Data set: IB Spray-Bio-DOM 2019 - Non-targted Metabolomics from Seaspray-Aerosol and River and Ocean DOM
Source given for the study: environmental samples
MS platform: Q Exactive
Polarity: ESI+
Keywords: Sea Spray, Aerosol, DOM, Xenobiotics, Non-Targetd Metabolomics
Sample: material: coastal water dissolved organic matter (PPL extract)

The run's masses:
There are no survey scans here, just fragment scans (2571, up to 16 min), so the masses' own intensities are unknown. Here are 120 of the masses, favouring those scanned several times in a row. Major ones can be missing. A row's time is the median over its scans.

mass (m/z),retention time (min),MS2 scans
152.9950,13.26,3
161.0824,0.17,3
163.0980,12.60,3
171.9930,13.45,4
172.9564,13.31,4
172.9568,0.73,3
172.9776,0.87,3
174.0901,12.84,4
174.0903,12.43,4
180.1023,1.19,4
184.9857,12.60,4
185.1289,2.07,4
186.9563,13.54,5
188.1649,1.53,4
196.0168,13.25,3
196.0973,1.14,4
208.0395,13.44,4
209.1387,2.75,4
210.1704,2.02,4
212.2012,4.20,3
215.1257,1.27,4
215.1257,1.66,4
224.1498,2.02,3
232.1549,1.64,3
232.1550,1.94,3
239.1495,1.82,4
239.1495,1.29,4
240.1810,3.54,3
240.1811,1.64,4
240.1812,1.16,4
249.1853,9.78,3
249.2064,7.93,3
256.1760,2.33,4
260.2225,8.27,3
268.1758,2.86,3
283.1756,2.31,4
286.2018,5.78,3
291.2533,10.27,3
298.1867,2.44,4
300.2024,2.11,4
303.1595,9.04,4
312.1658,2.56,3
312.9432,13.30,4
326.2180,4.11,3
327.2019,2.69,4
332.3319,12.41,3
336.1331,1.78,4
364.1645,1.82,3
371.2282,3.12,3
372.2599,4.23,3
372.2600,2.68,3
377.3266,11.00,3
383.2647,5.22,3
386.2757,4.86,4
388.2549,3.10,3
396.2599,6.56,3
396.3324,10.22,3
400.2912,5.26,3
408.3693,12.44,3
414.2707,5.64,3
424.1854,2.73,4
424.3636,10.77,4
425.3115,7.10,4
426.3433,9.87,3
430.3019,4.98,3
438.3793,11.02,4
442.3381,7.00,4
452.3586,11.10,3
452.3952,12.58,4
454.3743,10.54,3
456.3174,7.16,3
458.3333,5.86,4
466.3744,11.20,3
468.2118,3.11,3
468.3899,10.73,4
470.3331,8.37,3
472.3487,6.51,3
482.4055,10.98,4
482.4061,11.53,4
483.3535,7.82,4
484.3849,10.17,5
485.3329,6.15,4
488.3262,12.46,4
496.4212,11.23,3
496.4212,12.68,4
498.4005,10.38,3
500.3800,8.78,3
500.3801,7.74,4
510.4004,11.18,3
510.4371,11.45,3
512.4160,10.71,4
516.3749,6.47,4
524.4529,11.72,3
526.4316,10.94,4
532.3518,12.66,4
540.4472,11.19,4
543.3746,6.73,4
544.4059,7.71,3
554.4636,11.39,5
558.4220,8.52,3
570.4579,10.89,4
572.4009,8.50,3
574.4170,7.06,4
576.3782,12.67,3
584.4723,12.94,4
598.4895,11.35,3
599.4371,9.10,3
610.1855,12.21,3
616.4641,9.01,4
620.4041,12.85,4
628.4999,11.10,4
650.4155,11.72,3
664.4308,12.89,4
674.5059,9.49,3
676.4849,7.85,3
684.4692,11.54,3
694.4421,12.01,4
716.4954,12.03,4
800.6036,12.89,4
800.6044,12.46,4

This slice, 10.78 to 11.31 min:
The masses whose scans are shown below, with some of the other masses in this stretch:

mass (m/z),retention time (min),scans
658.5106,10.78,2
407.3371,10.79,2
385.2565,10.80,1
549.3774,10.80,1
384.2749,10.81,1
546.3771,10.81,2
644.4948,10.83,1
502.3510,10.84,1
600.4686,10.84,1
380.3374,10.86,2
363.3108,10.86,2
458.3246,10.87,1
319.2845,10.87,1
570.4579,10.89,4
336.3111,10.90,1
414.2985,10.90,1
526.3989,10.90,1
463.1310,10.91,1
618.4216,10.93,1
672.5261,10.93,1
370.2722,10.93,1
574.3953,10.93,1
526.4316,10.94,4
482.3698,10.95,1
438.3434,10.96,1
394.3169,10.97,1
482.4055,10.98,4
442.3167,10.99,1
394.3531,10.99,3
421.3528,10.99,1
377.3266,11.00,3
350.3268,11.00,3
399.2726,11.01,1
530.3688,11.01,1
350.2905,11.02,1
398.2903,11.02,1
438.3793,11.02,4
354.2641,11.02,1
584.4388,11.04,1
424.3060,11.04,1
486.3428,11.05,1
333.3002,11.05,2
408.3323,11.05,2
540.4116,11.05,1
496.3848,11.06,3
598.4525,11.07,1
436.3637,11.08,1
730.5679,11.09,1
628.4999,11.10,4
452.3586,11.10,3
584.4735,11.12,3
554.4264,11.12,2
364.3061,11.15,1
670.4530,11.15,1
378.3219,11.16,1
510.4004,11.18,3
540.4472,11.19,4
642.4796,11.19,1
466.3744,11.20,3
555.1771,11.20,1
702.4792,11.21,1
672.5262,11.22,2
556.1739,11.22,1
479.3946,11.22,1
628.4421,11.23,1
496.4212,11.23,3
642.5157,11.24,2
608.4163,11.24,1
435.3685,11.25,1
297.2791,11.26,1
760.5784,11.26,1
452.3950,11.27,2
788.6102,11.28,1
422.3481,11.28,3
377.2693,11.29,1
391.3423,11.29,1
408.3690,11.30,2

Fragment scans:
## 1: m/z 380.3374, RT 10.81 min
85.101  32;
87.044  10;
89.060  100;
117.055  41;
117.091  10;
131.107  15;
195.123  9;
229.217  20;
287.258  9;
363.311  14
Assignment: [M+NH4]+ of C20H42O5; probably 3,6,9,12-Tetraoxatetracosan-1-ol, CCCCCCCCCCCCOCCOCCOCCOCCO or a near isomer. Confidence 0.89. Class: Organooxygen compounds.
Peak assignments:
- 85.101 = C6H13+
- 87.044 = C4H7O2+
- 117.055 = C5H9O3+
- 117.091 = C6H13O2+
- 131.107 = C7H15O2+
- 195.123 = C8H19O5+
- 287.258 = C17H35O3+
- 363.311 = C20H43O5+ (NH3 lost)
Chance of each structure for C20H42O5 [M+NH4]+:
- 3,6,9,12-Tetraoxatetracosan-1-ol, CCCCCCCCCCCCOCCOCCOCCOCCO (32%)
- CCCCCCCCCCOCCOCCOCC(C)OCC(C)O (in silico) (7%)
- other (61%)

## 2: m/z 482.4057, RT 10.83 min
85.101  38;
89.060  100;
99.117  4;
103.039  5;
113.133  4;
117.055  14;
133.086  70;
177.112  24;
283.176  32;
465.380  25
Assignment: C25H56NO7+; most likely C25H52O7 as [M+NH4]+. No structure assigned. Confidence 0.99. Class: Organooxygen compounds.
Peak assignments:
- 85.101 = C6H13+
- 99.117 = C7H15+
- 103.039 = C4H7O3+
- 113.133 = C8H17+
- 117.055 = C5H9O3+
- 283.176 = C12H27O7+
- 465.380 = C25H53O7+ (NH3 lost)

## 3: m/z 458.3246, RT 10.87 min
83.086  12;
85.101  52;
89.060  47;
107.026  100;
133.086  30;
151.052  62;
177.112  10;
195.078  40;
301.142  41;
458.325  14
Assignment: By mass alone: 89.060 C4H9O2+, 85.101 C6H13+, 83.086 C6H11+. Commonly read as 89.060 (polyethylene glycol unit), though other structures fit. Formula candidates: C21H49NO7P+, score 0.11.

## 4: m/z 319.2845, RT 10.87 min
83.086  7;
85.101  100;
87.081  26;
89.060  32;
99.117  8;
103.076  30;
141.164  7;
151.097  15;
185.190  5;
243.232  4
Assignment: Tentatively Triethylene Glycol Monododecyl Ether, CCCCCCCCCCCCOCCOCCOCCO or a related isomer (C18H38O4, [M+H]+). Confidence 0.55. Class: Organooxygen compounds.
Peak assignments:
- 83.086 = C6H11+
- 85.101 = C6H13+
- 87.081 = C5H11O+
- 99.117 = C7H15+
- 103.076 = C5H11O2+
- 141.164 = C10H21+
- 151.097 = C6H15O4+
- 185.190 = C12H25O+
- 243.232 = C15H31O2+ (C3H8O2 lost)

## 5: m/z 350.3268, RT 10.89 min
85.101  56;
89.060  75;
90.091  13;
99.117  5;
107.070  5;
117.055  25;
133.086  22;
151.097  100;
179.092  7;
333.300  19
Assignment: C19H44NO4+; most likely C19H40O4 as [M+NH4]+. No structure assigned. Confidence 0.97. Class: Organooxygen compounds.
Peak assignments:
- 85.101 = C6H13+
- 99.117 = C7H15+
- 107.070 = C4H11O3+
- 117.055 = C5H9O3+
- 151.097 = C6H15O4+
- 333.300 = C19H41O4+ (NH3 lost)
Chance of each structure for C19H40O4 [M+NH4]+:
- 2-[2-(2-tridecoxyethoxy)ethoxy]ethanol, CCCCCCCCCCCCCOCCOCCOCCO (48%)
- other (52%)

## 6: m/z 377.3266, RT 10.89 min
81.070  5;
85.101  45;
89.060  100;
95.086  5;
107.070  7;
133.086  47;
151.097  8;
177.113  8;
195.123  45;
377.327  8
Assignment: The ion is C21H45O5+. Confidence 1.00.
Peak assignments:
- 81.070 = C6H9+
- 85.101 = C6H13+
- 95.086 = C7H11+
- 107.070 = C4H11O3+
- 151.097 = C6H15O4+
- 195.123 = C8H19O5+
- 377.327 = C21H45O5+ precursor

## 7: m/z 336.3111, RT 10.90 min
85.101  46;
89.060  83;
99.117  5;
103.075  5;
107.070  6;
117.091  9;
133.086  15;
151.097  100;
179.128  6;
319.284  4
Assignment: Elutes with scan 4, and together they fit one molecule, C18H38O4, as [M+H]+ there and [M+NH4]+ here. [M+NH4]+ of C18H38O4; probably Triethylene Glycol Monododecyl Ether, CCCCCCCCCCCCOCCOCCOCCO or a near isomer. Confidence 0.71. Class: Organooxygen compounds.
Peak assignments:
- 85.101 = C6H13+
- 99.117 = C7H15+
- 103.075 = C5H11O2+
- 107.070 = C4H11O3+
- 117.091 = C6H13O2+
- 151.097 = C6H15O4+
- 179.128 = C8H19O4+
- 319.284 = C18H39O4+ (NH3 lost)

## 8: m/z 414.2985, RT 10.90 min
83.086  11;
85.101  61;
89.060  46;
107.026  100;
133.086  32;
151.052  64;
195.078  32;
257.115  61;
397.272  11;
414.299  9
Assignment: Losses from the precursor: NH3 to 397.272. Formula candidates: C19H45NO6P+, score 0.85. If C19H45NO6P+: fragment formulas: 397.272 C19H42O6P+, 257.115 C9H22O6P+, 195.078 C7H16O4P+, 151.052 C5H12O3P+, 89.060 C4H9O2+, 85.101 C6H13+, 83.086 C6H11+.

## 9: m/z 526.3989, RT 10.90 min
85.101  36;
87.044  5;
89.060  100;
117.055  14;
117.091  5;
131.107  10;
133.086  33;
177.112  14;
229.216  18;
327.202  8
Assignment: By mass alone: 131.107 C7H15O2+, 117.091 C6H13O2+, 117.055 C5H9O3+, 89.060 C4H9O2+, 87.044 C4H7O2+, 85.101 C6H13+. Commonly read as 89.060 (polyethylene glycol unit), though other structures fit.

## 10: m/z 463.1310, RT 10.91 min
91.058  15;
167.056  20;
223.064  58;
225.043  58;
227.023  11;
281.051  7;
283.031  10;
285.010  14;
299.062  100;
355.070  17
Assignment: Reads as siloxane background ion. Confidence 0.97.

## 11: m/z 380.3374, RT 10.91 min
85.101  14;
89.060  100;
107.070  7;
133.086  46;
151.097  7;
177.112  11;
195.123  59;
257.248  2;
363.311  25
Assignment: [M+NH4]+ of C20H42O5; probably 3,6,9,12-Tetraoxatetracosan-1-ol, CCCCCCCCCCCCOCCOCCOCCOCCO or a near isomer. Confidence 0.83. Class: Organooxygen compounds.
Peak assignments:
- 85.101 = C6H13+
- 107.070 = C4H11O3+
- 151.097 = C6H15O4+
- 195.123 = C8H19O5+
- 363.311 = C20H43O5+ (NH3 lost)

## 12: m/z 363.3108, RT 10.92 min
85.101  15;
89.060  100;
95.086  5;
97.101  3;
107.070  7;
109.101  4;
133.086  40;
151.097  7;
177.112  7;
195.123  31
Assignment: Elutes with scan 1, and together they fit one molecule, C20H42O5, as [M+NH4]+ there and [M+H]+ here. So this ion is probably C20H43O5+.
Peak assignments:
- 85.101 = C6H13+
- 95.086 = C7H11+
- 107.070 = C4H11O3+
- 151.097 = C6H15O4+
- 195.123 = C8H19O5+

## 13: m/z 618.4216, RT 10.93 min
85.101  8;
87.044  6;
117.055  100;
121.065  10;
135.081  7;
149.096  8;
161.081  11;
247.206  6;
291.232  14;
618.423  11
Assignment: Tentatively CCCCCCCCCc1ccc(OCCOCCOCCOCCOCCOCCOCCOCC(=O)OC)cc1 or a related isomer (C32H56O10, [M+NH4]+). Confidence 0.53. Class: Phenol ethers.
Peak assignments:
- 85.101 = C6H13+
- 87.044 = C4H7O2+
- 117.055 = C5H9O3+
- 121.065 = C8H9O+
- 135.081 = C9H11O+
- 149.096 = C10H13O+
- 161.081 = C7H13O4+
- 247.206 = C17H27O+
- 291.232 = C19H31O2+
- 618.423 = C32H60NO10+ precursor
Chance of each structure for C32H56O10 [M+NH4]+:
- CCCCCCCCCc1ccc(OCCOCCOCCOCCOCCOCCOCCOCC(=O)OC)cc1 (35%)
- CCCCCCCCCc1ccc(OCCOCCOCCOCCOCCOCCOCCOCCC(=O)O)cc1 (7%)
- other (58%)

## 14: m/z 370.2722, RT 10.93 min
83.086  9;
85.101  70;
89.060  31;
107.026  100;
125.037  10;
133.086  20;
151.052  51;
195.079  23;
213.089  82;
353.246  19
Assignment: Losses from the precursor: NH3 to 353.246. By mass alone: 89.060 C4H9O2+, 85.101 C6H13+, 83.086 C6H11+. Commonly read as 89.060 (polyethylene glycol unit), though other structures fit. Formula candidates: C17H41NO5P+, score 0.14.

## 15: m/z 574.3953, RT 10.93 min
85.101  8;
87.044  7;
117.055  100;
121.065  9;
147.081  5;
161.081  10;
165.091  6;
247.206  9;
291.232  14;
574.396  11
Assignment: Tentatively CCCCCCCCCc1ccc(OCCOCCOCCOCCOCCOCCOCC(=O)OC)cc1 or a related isomer (C30H52O9, [M+NH4]+). Confidence 0.53. Class: Phenol ethers.
Peak assignments:
- 85.101 = C6H13+
- 87.044 = C4H7O2+
- 117.055 = C5H9O3+
- 121.065 = C8H9O+
- 147.081 = C10H11O+
- 161.081 = C7H13O4+
- 165.091 = C10H13O2+
- 247.206 = C17H27O+
- 291.232 = C19H31O2+
- 574.396 = C30H56NO9+ precursor
Chance of each structure for C30H52O9 [M+NH4]+:
- CCCCCCCCCc1ccc(OCCOCCOCCOCCOCCOCCOCC(=O)OC)cc1 (41%)
- CCCCCCCCCc1ccc(OCCOCCOCCOCCOCCOCCOCCC(=O)O)cc1 (19%)
- other (40%)

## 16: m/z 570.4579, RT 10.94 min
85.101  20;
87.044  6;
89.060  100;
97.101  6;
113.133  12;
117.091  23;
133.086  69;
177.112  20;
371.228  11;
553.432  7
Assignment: C29H64NO9+; most likely C29H60O9 as [M+NH4]+. No structure assigned. Confidence 0.97. Class: Organooxygen compounds.
Peak assignments:
- 85.101 = C6H13+
- 87.044 = C4H7O2+
- 89.060 = C4H9O2+
- 97.101 = C7H13+
- 113.133 = C8H17+
- 117.091 = C6H13O2+
- 177.112 = C8H17O4+
- 371.228 = C16H35O9+
- 553.432 = C29H61O9+ (NH3 lost)
Chance of each structure for C29H60O9 [M+NH4]+:
- CCCCCCCCCCCCCOCCOCCOCCOCCOCCOCCOCCOCCO (24%)
- CCCCCCCCCCCCOCCOCCOCCOCCOCCOCCOCCOCCOC (4%)
- CC(C)CCCCCCCCCCOCCOCCOCCOCCOCCOCCOCCOCCO (3%)
- other (69%)

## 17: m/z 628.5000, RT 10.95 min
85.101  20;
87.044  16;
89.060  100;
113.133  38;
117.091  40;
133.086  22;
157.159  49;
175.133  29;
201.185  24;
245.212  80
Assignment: Tentatively CCCCCCCCCCCCOCCCCOCCOCCOCCOCCOCCOCCOCCOCCO or a related isomer (C32H66O10, [M+NH4]+). Confidence 0.51. Class: Organooxygen compounds.
Peak assignments:
- 85.101 = C6H13+
- 87.044 = C4H7O2+
- 89.060 = C4H9O2+
- 113.133 = C8H17+
- 117.091 = C6H13O2+
- 157.159 = C10H21O+
- 175.133 = C9H19O3+
- 201.185 = C12H25O2+
- 245.212 = C14H29O3+

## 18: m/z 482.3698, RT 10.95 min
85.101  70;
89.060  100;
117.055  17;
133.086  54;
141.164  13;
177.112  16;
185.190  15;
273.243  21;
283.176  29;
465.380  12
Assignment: C24H52NO8+; most likely C24H48O8 as [M+NH4]+. No structure assigned. Confidence 0.80.
Peak assignments:
- 85.101 = C6H13+
- 89.060 = C4H9O2+
- 117.055 = C5H9O3+
- 141.164 = C10H21+
- 177.112 = C8H17O4+
- 185.190 = C12H25O+
- 273.243 = C16H33O3+
- 283.176 = C12H27O7+

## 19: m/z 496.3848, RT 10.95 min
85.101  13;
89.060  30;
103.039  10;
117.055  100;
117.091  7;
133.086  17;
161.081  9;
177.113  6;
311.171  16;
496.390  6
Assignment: [M+NH4]+ of C25H50O8; probably CCCCCCCCCCCCOCCOCCOCCOCCOCCOCC(=O)OC or a near isomer. Confidence 0.73. Class: Carboxylic acids and derivatives.
Peak assignments:
- 85.101 = C6H13+
- 89.060 = C4H9O2+
- 103.039 = C4H7O3+
- 117.055 = C5H9O3+
- 117.091 = C6H13O2+
- 161.081 = C7H13O4+
- 177.113 = C8H17O4+
- 311.171 = C13H27O8+
- 496.390 = C25H54NO8+ precursor

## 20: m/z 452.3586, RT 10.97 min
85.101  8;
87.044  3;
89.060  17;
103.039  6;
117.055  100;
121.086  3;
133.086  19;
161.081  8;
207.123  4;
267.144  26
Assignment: Tentatively CCCCCCCCCCCCOCCOCCOCCOCCOCC(=O)OC or a related isomer (C23H46O7, [M+NH4]+). Confidence 0.61. Class: Carboxylic acids and derivatives.
Peak assignments:
- 85.101 = C6H13+
- 89.060 = C4H9O2+
- 103.039 = C4H7O3+
- 117.055 = C5H9O3+
- 161.081 = C7H13O4+
- 207.123 = C9H19O5+
- 267.144 = C11H23O7+

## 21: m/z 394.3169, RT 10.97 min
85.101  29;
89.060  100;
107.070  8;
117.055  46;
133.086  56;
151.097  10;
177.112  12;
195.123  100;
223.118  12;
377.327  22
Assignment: C20H44NO6+; most likely C20H40O6 as [M+NH4]+. No structure assigned. Confidence 0.96. Class: Carboxylic acids and derivatives.
Peak assignments:
- 85.101 = C6H13+
- 89.060 = C4H9O2+
- 107.070 = C4H11O3+
- 117.055 = C5H9O3+
- 151.097 = C6H15O4+
- 177.112 = C8H17O4+
- 195.123 = C8H19O5+
- 223.118 = C9H19O6+
Chance of each structure for C20H40O6 [M+NH4]+:
- CCCCCCCCCCCOCCOCCOCCOCC(=O)OC (in silico) (12%)
- other (88%)

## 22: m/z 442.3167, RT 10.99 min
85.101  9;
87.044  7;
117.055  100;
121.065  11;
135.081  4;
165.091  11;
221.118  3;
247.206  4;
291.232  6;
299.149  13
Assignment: The ion is C24H44NO6+. Confidence 1.00. Class: Phenol ethers.
Peak assignments:
- 85.101 = C6H13+
- 87.044 = C4H7O2+
- 117.055 = C5H9O3+
- 121.065 = C8H9O+
- 165.091 = C10H13O2+
- 291.232 = C19H31O2+
- 299.149 = C15H23O6+

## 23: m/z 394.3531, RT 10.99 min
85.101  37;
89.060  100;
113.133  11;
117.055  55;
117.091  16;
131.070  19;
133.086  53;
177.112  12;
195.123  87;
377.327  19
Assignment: C21H48NO5+; most likely C21H44O5 as [M+NH4]+. No structure assigned. Confidence 0.95.
Peak assignments:
- 85.101 = C6H13+
- 113.133 = C8H17+
- 117.055 = C5H9O3+
- 117.091 = C6H13O2+
- 131.070 = C6H11O3+
- 195.123 = C8H19O5+
- 377.327 = C21H45O5+ (NH3 lost)
Chance of each structure for C21H44O5 [M+NH4]+:
- 2-[2-[2-(2-tridecoxyethoxy)ethoxy]ethoxy]ethanol, CCCCCCCCCCCCCOCCOCCOCCOCCO (39%)
- 2-[2-[2-[2-(11-methyldodecoxy)ethoxy]ethoxy]ethoxy]ethanol, CC(C)CCCCCCCCCCOCCOCCOCCOCCO (11%)
- CCCCCCCCCC(C)CCOCCOCCOCCOCCO (in silico) (3%)
- other (47%)

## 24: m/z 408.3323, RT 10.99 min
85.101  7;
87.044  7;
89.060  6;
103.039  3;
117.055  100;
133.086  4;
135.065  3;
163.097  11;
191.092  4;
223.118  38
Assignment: [M+NH4]+ of C21H42O6; probably methyl 2-[2-[2-(2-dodecoxyethoxy)ethoxy]ethoxy]acetate, CCCCCCCCCCCCOCCOCCOCCOCC(=O)OC or a near isomer. Confidence 0.73. Class: Carboxylic acids and derivatives.
Peak assignments:
- 85.101 = C6H13+
- 87.044 = C4H7O2+
- 117.055 = C5H9O3+
- 163.097 = C7H15O4+
- 223.118 = C9H19O6+

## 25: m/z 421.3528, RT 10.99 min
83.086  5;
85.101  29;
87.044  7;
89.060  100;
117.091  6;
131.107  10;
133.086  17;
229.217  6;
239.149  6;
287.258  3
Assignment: Level 3: related to the [M+H]+ ion of Laureth-5, CCCCCCCCCCCCOCCOCCOCCOCCOCCO, with +CH2 (+14.0157 Da). 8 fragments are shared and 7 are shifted. Ion C23H49O6+, neutral C23H48O6. The scaffold is a hypothesis.
Peak assignments:
- 83.086 = C6H11+
- 85.101 = C6H13+
- 87.044 = C4H7O2+
- 117.091 = C6H13O2+
- 131.107 = C7H15O2+
- 239.149 = C10H23O6+

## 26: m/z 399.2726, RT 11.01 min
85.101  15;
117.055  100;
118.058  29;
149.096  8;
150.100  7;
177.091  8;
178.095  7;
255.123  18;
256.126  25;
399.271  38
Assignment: Appears at about the same time as scan 21, and the two masses fit one molecule, C20H40O6, as [M+NH4]+ there and [M+Na]+ here. So this ion is probably C20H40NaO6+.
Peak assignments:
- 85.101 = C6H13+
- 117.055 = C5H9O3+
- 149.096 = C10H13O+
- 177.091 = C11H13O2+
- 399.271 = C20H40NaO6+ precursor

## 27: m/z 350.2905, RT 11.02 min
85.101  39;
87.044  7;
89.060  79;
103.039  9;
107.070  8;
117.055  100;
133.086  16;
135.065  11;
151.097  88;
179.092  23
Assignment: C18H40NO5+; most likely C18H36O5 as [M+NH4]+. No structure assigned. Confidence 0.97. Class: Carboxylic acids and derivatives.
Peak assignments:
- 85.101 = C6H13+
- 87.044 = C4H7O2+
- 103.039 = C4H7O3+
- 107.070 = C4H11O3+
- 117.055 = C5H9O3+
- 135.065 = C5H11O4+
- 151.097 = C6H15O4+
- 179.092 = C7H15O5+
Chance of each structure for C18H36O5 [M+NH4]+:
- CCCCCCCCCCCOCCOCCOCC(=O)OC (in silico) (8%)
- CCCCCCCCCCCOCCOCCOCCOC=O (in silico) (4%)
- other (88%)

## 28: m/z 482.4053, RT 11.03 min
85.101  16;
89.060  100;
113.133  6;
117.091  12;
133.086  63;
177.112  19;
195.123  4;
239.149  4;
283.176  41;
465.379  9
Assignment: C25H56NO7+; most likely C25H52O7 as [M+NH4]+. No structure assigned. Confidence 0.86. Class: Organooxygen compounds.
Peak assignments:
- 85.101 = C6H13+
- 113.133 = C8H17+
- 117.091 = C6H13O2+
- 195.123 = C8H19O5+
- 283.176 = C12H27O7+
- 465.379 = C25H53O7+ (NH3 lost)
Chance of each structure for C25H52O7 [M+NH4]+:
- CCCCCCCCCCCCCOCCOCCOCCOCCOCCOCCO (27%)
- CCCCCCCCCCCC(C)OCCOCCOCCOCCOCCOCCO (in silico) (8%)
- other (65%)

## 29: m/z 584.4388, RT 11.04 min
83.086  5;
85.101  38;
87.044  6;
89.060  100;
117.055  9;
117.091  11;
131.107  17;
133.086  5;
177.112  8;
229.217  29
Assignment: C29H62NO10+; most likely C29H58O10 as [M+NH4]+. No structure assigned. Confidence 0.96.
Peak assignments:
- 83.086 = C6H11+
- 85.101 = C6H13+
- 87.044 = C4H7O2+
- 89.060 = C4H9O2+
- 117.055 = C5H9O3+
- 117.091 = C6H13O2+
- 131.107 = C7H15O2+
- 177.112 = C8H17O4+
- 229.217 = C14H29O2+
Chance of each structure for C29H58O10 [M+NH4]+:
- CCCCCCCCCCCCOCCOCCOCCOCCOCCOCCOCCOCC(=O)OC (18%)
- CCCCCCCCCCOCCOCCOCCOCCOCCOCCOCCOCCC(=O)OCC (14%)
- other (68%)

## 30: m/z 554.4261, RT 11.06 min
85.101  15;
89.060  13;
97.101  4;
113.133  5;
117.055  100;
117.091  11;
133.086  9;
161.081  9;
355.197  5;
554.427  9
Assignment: C28H60NO9+; most likely C28H56O9 as [M+NH4]+. No structure assigned. Confidence 0.97.
Peak assignments:
- 85.101 = C6H13+
- 89.060 = C4H9O2+
- 97.101 = C7H13+
- 113.133 = C8H17+
- 117.055 = C5H9O3+
- 117.091 = C6H13O2+
- 161.081 = C7H13O4+
- 355.197 = C15H31O9+
- 554.427 = C28H60NO9+ precursor

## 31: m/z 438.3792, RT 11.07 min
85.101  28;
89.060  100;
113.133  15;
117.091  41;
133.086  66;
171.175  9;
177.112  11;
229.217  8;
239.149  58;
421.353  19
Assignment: Elutes with scan 25, and together they fit one molecule, C23H48O6, as [M+H]+ there and [M+NH4]+ here. Tentatively 2-[2-[2-[2-(2-tridecoxyethoxy)ethoxy]ethoxy]ethoxy]ethanol, CCCCCCCCCCCCCOCCOCCOCCOCCOCCO or a related isomer (C23H48O6, [M+NH4]+). Confidence 0.52. Class: Organooxygen compounds.
Peak assignments:
- 85.101 = C6H13+
- 113.133 = C8H17+
- 117.091 = C6H13O2+
- 171.175 = C11H23O+
- 229.217 = C14H29O2+
- 239.149 = C10H23O6+
- 421.353 = C23H49O6+ (NH3 lost)
Chance of each structure for C23H48O6 [M+NH4]+:
- 2-[2-[2-[2-(2-tridecoxyethoxy)ethoxy]ethoxy]ethoxy]ethanol, CCCCCCCCCCCCCOCCOCCOCCOCCOCCO (29%)
- other (71%)

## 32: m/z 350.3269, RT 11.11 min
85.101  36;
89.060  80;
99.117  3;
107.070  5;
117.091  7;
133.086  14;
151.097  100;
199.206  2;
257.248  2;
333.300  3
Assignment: Tentatively 2-[2-(2-tridecoxyethoxy)ethoxy]ethanol, CCCCCCCCCCCCCOCCOCCOCCO or a related isomer (C19H40O4, [M+NH4]+). Confidence 0.56. Class: Organooxygen compounds.
Peak assignments:
- 85.101 = C6H13+
- 107.070 = C4H11O3+
- 117.091 = C6H13O2+
- 151.097 = C6H15O4+

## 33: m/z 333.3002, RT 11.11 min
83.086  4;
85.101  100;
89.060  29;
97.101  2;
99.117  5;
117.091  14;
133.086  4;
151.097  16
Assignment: Comes out with scan 32, and together they fit one molecule, C19H40O4, as [M+NH4]+ there and [M+H]+ here. The ion is then C19H41O4+.
Peak assignments:
- 85.101 = C6H13+
- 99.117 = C7H15+
- 117.091 = C6H13O2+
- 151.097 = C6H15O4+
Chance of each structure for C19H40O4 [M+H]+:
- 1-[1-(1-decoxypropan-2-yloxy)propan-2-yloxy]propan-2-ol, CCCCCCCCCCOCC(C)OCC(C)OCC(C)O (26%)
- 2-[2-(2-tridecoxyethoxy)ethoxy]ethanol, CCCCCCCCCCCCCOCCOCCOCCO (11%)
- CC(CO)OCC(C)OCC(C)OC(C)(C)C(C)CC(C)(C)C (3%)
- other (60%)

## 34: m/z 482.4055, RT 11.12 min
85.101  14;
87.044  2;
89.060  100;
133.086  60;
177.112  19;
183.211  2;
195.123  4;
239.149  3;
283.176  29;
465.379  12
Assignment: C25H56NO7+; most likely C25H52O7 as [M+NH4]+. No structure assigned. Confidence 0.87. Class: Organooxygen compounds.
Peak assignments:
- 85.101 = C6H13+
- 195.123 = C8H19O5+
- 283.176 = C12H27O7+
- 465.379 = C25H53O7+ (NH3 lost)
Chance of each structure for C25H52O7 [M+NH4]+:
- CCCCCCCCCCCCCOCCOCCOCCOCCOCCOCCO (27%)
- CCCCCCCCCCCC(C)OCCOCCOCCOCCOCCOCCO (in silico) (8%)
- other (65%)

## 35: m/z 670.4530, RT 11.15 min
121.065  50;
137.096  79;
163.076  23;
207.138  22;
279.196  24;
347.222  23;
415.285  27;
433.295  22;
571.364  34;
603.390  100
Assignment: C36H64NO10+; most likely C36H60O10 as [M+NH4]+. No structure assigned. Confidence 1.00.
Peak assignments:
- 121.065 = C8H9O+
- 137.096 = C9H13O+
- 163.076 = C10H11O2+
- 207.138 = C13H19O2+
- 279.196 = C17H27O3+
- 347.222 = C21H31O4+
- 433.295 = C26H41O5+
- 571.364 = C34H51O7+
- 603.390 = C35H55O8+

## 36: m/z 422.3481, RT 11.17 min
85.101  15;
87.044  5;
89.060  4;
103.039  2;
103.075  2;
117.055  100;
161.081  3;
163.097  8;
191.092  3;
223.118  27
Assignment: Tentatively methyl 2-[2-[2-(2-tridecoxyethoxy)ethoxy]ethoxy]acetate, CCCCCCCCCCCCCOCCOCCOCCOCC(=O)OC or a related isomer (C22H44O6, [M+NH4]+). Confidence 0.62. Class: Carboxylic acids and derivatives.
Peak assignments:
- 85.101 = C6H13+
- 87.044 = C4H7O2+
- 117.055 = C5H9O3+
- 163.097 = C7H15O4+
- 223.118 = C9H19O6+

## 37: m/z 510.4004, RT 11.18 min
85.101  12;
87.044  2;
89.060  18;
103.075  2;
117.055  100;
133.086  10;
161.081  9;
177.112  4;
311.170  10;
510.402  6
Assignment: Tentatively CCCCCCCCCCCCCOCCOCCOCCOCCOCCOCC(=O)OC or a related isomer (C26H52O8, [M+NH4]+). Confidence 0.52. Class: Carboxylic acids and derivatives.
Peak assignments:
- 85.101 = C6H13+
- 89.060 = C4H9O2+
- 117.055 = C5H9O3+
- 161.081 = C7H13O4+
- 177.112 = C8H17O4+
- 311.170 = C13H27O8+
- 510.402 = C26H56NO8+ precursor

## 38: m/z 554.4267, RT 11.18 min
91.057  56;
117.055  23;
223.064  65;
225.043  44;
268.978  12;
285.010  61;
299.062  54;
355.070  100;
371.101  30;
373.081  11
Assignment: Reads as siloxane background ion. Confidence 0.95.

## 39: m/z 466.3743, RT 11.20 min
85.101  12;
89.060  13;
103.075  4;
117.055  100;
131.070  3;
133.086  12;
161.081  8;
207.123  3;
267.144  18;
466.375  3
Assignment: Tentatively CCCCCCCCCCCCCOCCOCCOCCOCCOCC(=O)OC or a related isomer (C24H48O7, [M+NH4]+). Confidence 0.62. Class: Carboxylic acids and derivatives.
Peak assignments:
- 85.101 = C6H13+
- 103.075 = C5H11O2+
- 117.055 = C5H9O3+
- 161.081 = C7H13O4+
- 267.144 = C11H23O7+
- 466.375 = C24H52NO7+ precursor

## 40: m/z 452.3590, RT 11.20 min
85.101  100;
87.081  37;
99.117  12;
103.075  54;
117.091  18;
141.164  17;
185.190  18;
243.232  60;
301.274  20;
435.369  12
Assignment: C23H50NO7+; most likely C23H46O7 as [M+NH4]+. No structure assigned. This scan alone may not settle the call. Confidence 0.87.
Peak assignments:
- 85.101 = C6H13+
- 87.081 = C5H11O+
- 99.117 = C7H15+
- 103.075 = C5H11O2+
- 117.091 = C6H13O2+
- 141.164 = C10H21+
- 185.190 = C12H25O+
- 243.232 = C15H31O2+
- 301.274 = C18H37O3+
Chance of each structure for C23H46O7 [M+NH4]+:
- C=CCCCCCCCCCOCCOCCOCCOCCOCCOCCO (7%)
- CCCCCCCCCCCCOCCOCCOCCOCCOCCOC=O (in silico) (7%)
- other (86%)

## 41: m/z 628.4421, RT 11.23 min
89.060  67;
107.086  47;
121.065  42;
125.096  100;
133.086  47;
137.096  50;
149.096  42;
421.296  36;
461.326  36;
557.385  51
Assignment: C34H62NO9+; most likely C34H58O9 as [M+NH4]+. No structure assigned. Confidence 0.99.
Peak assignments:
- 107.086 = C8H11+
- 121.065 = C8H9O+
- 125.096 = C8H13O+
- 137.096 = C9H13O+
- 149.096 = C10H13O+
- 421.296 = C25H41O5+
- 557.385 = C34H53O6+
Chance of each structure for C34H58O9 [M+NH4]+:
- CCC(C(=O)C(C)C(O)C(C)C1OC(O)(CC(=O)O)C(C)CC1C)C1OC(C)(C23OC(CC)C(CC)(CC2C)O3)CC1C (7%)
- CCC(=O)C(C)C1OC2(CCC(C)(C3CCC(CC)(C4OC(C5OC(O)(CO)C(C)CC5C)CC4C)O3)O2)CC(O)C1C (6%)
- other (87%)

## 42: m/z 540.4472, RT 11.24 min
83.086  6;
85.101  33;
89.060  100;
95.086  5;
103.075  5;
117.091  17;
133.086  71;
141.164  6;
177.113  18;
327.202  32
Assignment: Tentatively CCCCCCCCCCCCCCOCCOCCOCCOCCOCCOCCOCCO or a related isomer (C28H58O8, [M+NH4]+). Confidence 0.52. Class: Organooxygen compounds.
Peak assignments:
- 83.086 = C6H11+
- 85.101 = C6H13+
- 95.086 = C7H11+
- 103.075 = C5H11O2+
- 117.091 = C6H13O2+
- 141.164 = C10H21+
- 327.202 = C14H31O8+
Chance of each structure for C28H58O8 [M+NH4]+:
- CCCCCCCCCCCCCCOCCOCCOCCOCCOCCOCCOCCO (48%)
- other (52%)

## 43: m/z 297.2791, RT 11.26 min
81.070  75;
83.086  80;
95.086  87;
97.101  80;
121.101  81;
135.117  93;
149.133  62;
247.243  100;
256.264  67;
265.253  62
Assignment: C19H37O2+; most likely C19H36O2 as [M+H]+. No structure assigned. Confidence 0.84. Class: Fatty Acyls.
Peak assignments:
- 81.070 = C6H9+
- 83.086 = C6H11+
- 95.086 = C7H11+
- 97.101 = C7H13+
- 121.101 = C9H13+
- 135.117 = C10H15+
- 149.133 = C11H17+
- 247.243 = C18H31+
- 265.253 = C18H33O+ (CH4O lost)

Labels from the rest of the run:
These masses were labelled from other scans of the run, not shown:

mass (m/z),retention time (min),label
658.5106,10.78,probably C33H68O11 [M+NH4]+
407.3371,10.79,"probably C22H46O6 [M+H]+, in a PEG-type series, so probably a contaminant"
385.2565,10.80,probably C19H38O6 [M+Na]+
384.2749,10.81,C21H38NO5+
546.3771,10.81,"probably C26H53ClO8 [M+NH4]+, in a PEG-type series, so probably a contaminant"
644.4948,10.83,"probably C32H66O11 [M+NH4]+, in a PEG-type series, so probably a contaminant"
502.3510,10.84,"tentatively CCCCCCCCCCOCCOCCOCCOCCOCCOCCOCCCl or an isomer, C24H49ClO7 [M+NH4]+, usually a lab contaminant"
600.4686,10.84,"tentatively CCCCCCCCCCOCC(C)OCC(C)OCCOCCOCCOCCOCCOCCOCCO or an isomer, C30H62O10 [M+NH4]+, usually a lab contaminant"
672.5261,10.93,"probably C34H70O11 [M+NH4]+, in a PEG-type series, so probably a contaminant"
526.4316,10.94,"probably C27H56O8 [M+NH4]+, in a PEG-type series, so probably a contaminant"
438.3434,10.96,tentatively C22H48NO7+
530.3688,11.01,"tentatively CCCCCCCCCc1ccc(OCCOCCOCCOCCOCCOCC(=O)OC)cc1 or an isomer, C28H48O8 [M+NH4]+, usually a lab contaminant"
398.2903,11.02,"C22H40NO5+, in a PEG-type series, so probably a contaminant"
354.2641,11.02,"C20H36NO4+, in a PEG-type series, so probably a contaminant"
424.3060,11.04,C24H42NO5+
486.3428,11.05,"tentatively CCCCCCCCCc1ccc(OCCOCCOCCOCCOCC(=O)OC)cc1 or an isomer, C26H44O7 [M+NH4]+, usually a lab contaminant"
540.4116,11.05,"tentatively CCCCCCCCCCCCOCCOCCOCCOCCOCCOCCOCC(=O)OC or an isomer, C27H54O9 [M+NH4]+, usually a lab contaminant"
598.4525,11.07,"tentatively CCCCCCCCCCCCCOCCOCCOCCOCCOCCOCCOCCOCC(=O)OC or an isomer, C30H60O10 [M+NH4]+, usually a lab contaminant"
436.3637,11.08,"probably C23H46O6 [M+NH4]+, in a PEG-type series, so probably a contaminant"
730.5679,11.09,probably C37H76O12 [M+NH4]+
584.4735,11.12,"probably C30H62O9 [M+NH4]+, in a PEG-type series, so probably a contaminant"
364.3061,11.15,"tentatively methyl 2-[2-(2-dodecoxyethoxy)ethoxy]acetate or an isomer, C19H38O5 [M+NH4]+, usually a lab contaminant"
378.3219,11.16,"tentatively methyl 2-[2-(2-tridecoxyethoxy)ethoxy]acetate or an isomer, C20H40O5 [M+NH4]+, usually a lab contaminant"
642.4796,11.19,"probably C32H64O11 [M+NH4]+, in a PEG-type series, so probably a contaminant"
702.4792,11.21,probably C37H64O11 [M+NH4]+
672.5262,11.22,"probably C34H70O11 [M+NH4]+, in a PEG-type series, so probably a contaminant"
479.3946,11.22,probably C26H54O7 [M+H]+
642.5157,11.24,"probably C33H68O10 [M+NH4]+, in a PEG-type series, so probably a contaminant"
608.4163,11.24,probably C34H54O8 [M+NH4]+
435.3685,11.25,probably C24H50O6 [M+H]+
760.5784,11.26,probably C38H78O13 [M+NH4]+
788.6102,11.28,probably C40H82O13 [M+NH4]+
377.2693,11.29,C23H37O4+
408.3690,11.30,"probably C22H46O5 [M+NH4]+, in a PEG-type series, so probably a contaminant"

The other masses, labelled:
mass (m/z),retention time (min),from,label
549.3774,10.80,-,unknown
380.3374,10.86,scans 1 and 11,"likely 3,6,9,12-Tetraoxatetracosan-1-ol or an isomer, C20H42O5 [M+NH4]+, usually a lab contaminant"
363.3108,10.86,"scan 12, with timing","probably [M+H]+ of the molecule that gives 380.3374 (likely 3,6,9,12-Tetraoxatetracosan-1-ol or an isomer), usually a lab contaminant"
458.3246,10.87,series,"likely a PEG-type polymer or detergent, in a series with steps of C2H4O"
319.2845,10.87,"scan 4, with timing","probably [M+H]+ of the molecule that gives 336.3111 (likely Triethylene Glycol Monododecyl Ether or an isomer), usually a lab contaminant"
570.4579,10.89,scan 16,"probably C29H60O9 [M+NH4]+, in a PEG-type series, so probably a contaminant"
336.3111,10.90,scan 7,"likely Triethylene Glycol Monododecyl Ether or an isomer, C18H38O4 [M+NH4]+, usually a lab contaminant"
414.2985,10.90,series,"likely a PEG-type polymer or detergent, in a series with steps of C2H4O"
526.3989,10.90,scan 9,unknown
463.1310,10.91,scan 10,probably a siloxane background ion
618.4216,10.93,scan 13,"tentatively CCCCCCCCCc1ccc(OCCOCCOCCOCCOCCOCCOCCOCC(=O)OC)cc1 or an isomer, C32H56O10 [M+NH4]+, usually a lab contaminant"
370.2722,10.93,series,"likely a PEG-type polymer or detergent, in a series with steps of C2H4O"
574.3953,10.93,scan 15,"tentatively CCCCCCCCCc1ccc(OCCOCCOCCOCCOCCOCCOCC(=O)OC)cc1 or an isomer, C30H52O9 [M+NH4]+, usually a lab contaminant"
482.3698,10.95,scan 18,probably C24H48O8 [M+NH4]+
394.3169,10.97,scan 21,probably C20H40O6 [M+NH4]+
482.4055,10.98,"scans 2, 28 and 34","probably C25H52O7 [M+NH4]+, in a PEG-type series, so probably a contaminant"
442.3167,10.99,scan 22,"C24H44NO6+, in a PEG-type series, so probably a contaminant"
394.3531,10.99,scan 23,"probably C21H44O5 [M+NH4]+, in a PEG-type series, so probably a contaminant"
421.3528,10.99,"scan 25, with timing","probably [M+H]+ of the molecule that gives 438.3793 (C23H48O6), usually a lab contaminant"
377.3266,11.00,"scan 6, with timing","probably [M+H]+ of the molecule that gives 394.3531 (C21H44O5), in a PEG-type series, so probably a contaminant"
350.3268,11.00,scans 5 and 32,"tentatively 2-[2-(2-tridecoxyethoxy)ethoxy]ethanol or an isomer, C19H40O4 [M+NH4]+, usually a lab contaminant"
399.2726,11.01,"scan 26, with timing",probably [M+Na]+ of the molecule that gives 394.3169 (C20H40O6)
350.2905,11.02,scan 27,probably C18H36O5 [M+NH4]+
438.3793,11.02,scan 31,"tentatively 2-[2-[2-[2-(2-tridecoxyethoxy)ethoxy]ethoxy]ethoxy]ethanol or an isomer, C23H48O6 [M+NH4]+, usually a lab contaminant"
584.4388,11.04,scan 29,"probably C29H58O10 [M+NH4]+, in a PEG-type series, so probably a contaminant"
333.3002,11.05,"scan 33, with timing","probably [M+H]+ of the molecule that gives 350.3268 (tentatively 2-[2-(2-tridecoxyethoxy)ethoxy]ethanol or an isomer), usually a lab contaminant"
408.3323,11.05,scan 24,"likely methyl 2-[2-[2-(2-dodecoxyethoxy)ethoxy]ethoxy]acetate or an isomer, C21H42O6 [M+NH4]+, usually a lab contaminant"
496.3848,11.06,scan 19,"likely CCCCCCCCCCCCOCCOCCOCCOCCOCCOCC(=O)OC or an isomer, C25H50O8 [M+NH4]+, usually a lab contaminant"
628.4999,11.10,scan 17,"tentatively CCCCCCCCCCCCOCCCCOCCOCCOCCOCCOCCOCCOCCOCCO or an isomer, C32H66O10 [M+NH4]+, usually a lab contaminant"
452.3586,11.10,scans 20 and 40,"tentatively CCCCCCCCCCCCOCCOCCOCCOCCOCC(=O)OC or an isomer, C23H46O7 [M+NH4]+, usually a lab contaminant"
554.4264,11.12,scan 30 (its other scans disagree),"probably C28H56O9 [M+NH4]+, in a PEG-type series, so probably a contaminant"
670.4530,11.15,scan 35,probably C36H60O10 [M+NH4]+
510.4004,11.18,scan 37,"tentatively CCCCCCCCCCCCCOCCOCCOCCOCCOCCOCC(=O)OC or an isomer, C26H52O8 [M+NH4]+, usually a lab contaminant"
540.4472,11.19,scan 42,"tentatively CCCCCCCCCCCCCCOCCOCCOCCOCCOCCOCCOCCO or an isomer, C28H58O8 [M+NH4]+, usually a lab contaminant"
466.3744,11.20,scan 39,"tentatively CCCCCCCCCCCCCOCCOCCOCCOCCOCC(=O)OC or an isomer, C24H48O7 [M+NH4]+, usually a lab contaminant"
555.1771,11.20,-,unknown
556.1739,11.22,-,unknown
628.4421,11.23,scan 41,probably C34H58O9 [M+NH4]+
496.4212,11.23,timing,probably [M+NH4]+ of the molecule that gives 479.3946 (C26H54O7)
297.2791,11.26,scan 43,probably C19H36O2 [M+H]+
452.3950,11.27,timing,probably [M+NH4]+ of the molecule that gives 435.3685 (C24H50O6)
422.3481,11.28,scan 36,"tentatively methyl 2-[2-[2-(2-tridecoxyethoxy)ethoxy]ethoxy]acetate or an isomer, C22H44O6 [M+NH4]+, usually a lab contaminant"
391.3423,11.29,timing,"probably [M+H]+ of the molecule that gives 408.3690 (C22H46O5), in a PEG-type series, so probably a contaminant"

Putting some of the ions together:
- At 10.86 min, 2 masses probably come from one molecule, likely 3,6,9,12-Tetraoxatetracosan-1-ol or an isomer (C20H42O5), usually a lab contaminant: 380.3374 [M+NH4]+ and 363.3108 [M+H]+.
- At 10.90 min, 2 masses probably come from one molecule, likely Triethylene Glycol Monododecyl Ether or an isomer (C18H38O4), usually a lab contaminant: 336.3111 [M+NH4]+ and 319.2845 [M+H]+.
- At 10.97 min, 2 masses probably come from one molecule, C20H40O6: 394.3169 [M+NH4]+ and 399.2726 [M+Na]+.
- At 10.99 min, 2 masses probably come from one molecule, C21H44O5, in a PEG-type series, so probably a contaminant: 394.3531 [M+NH4]+ and 377.3266 [M+H]+.
- At 11.00 min, 2 masses probably come from one molecule, tentatively 2-[2-(2-tridecoxyethoxy)ethoxy]ethanol or an isomer (C19H40O4), usually a lab contaminant: 350.3268 [M+NH4]+ and 333.3002 [M+H]+.
- At 11.02 min, 2 masses probably come from one molecule, tentatively 2-[2-[2-[2-(2-tridecoxyethoxy)ethoxy]ethoxy]ethoxy]ethanol or an isomer (C23H48O6), usually a lab contaminant: 438.3793 [M+NH4]+ and 421.3528 [M+H]+.
- At 11.22 min, 2 masses probably come from one molecule, C26H54O7: 479.3946 [M+H]+ and 496.4212 [M+NH4]+.
- At 11.25 min, 2 masses probably come from one molecule, C24H50O6: 435.3685 [M+H]+ and 452.3950 [M+NH4]+.
- At 11.30 min, 2 masses probably come from one molecule, C22H46O5, in a PEG-type series, so probably a contaminant: 408.3690 [M+NH4]+ and 391.3423 [M+H]+.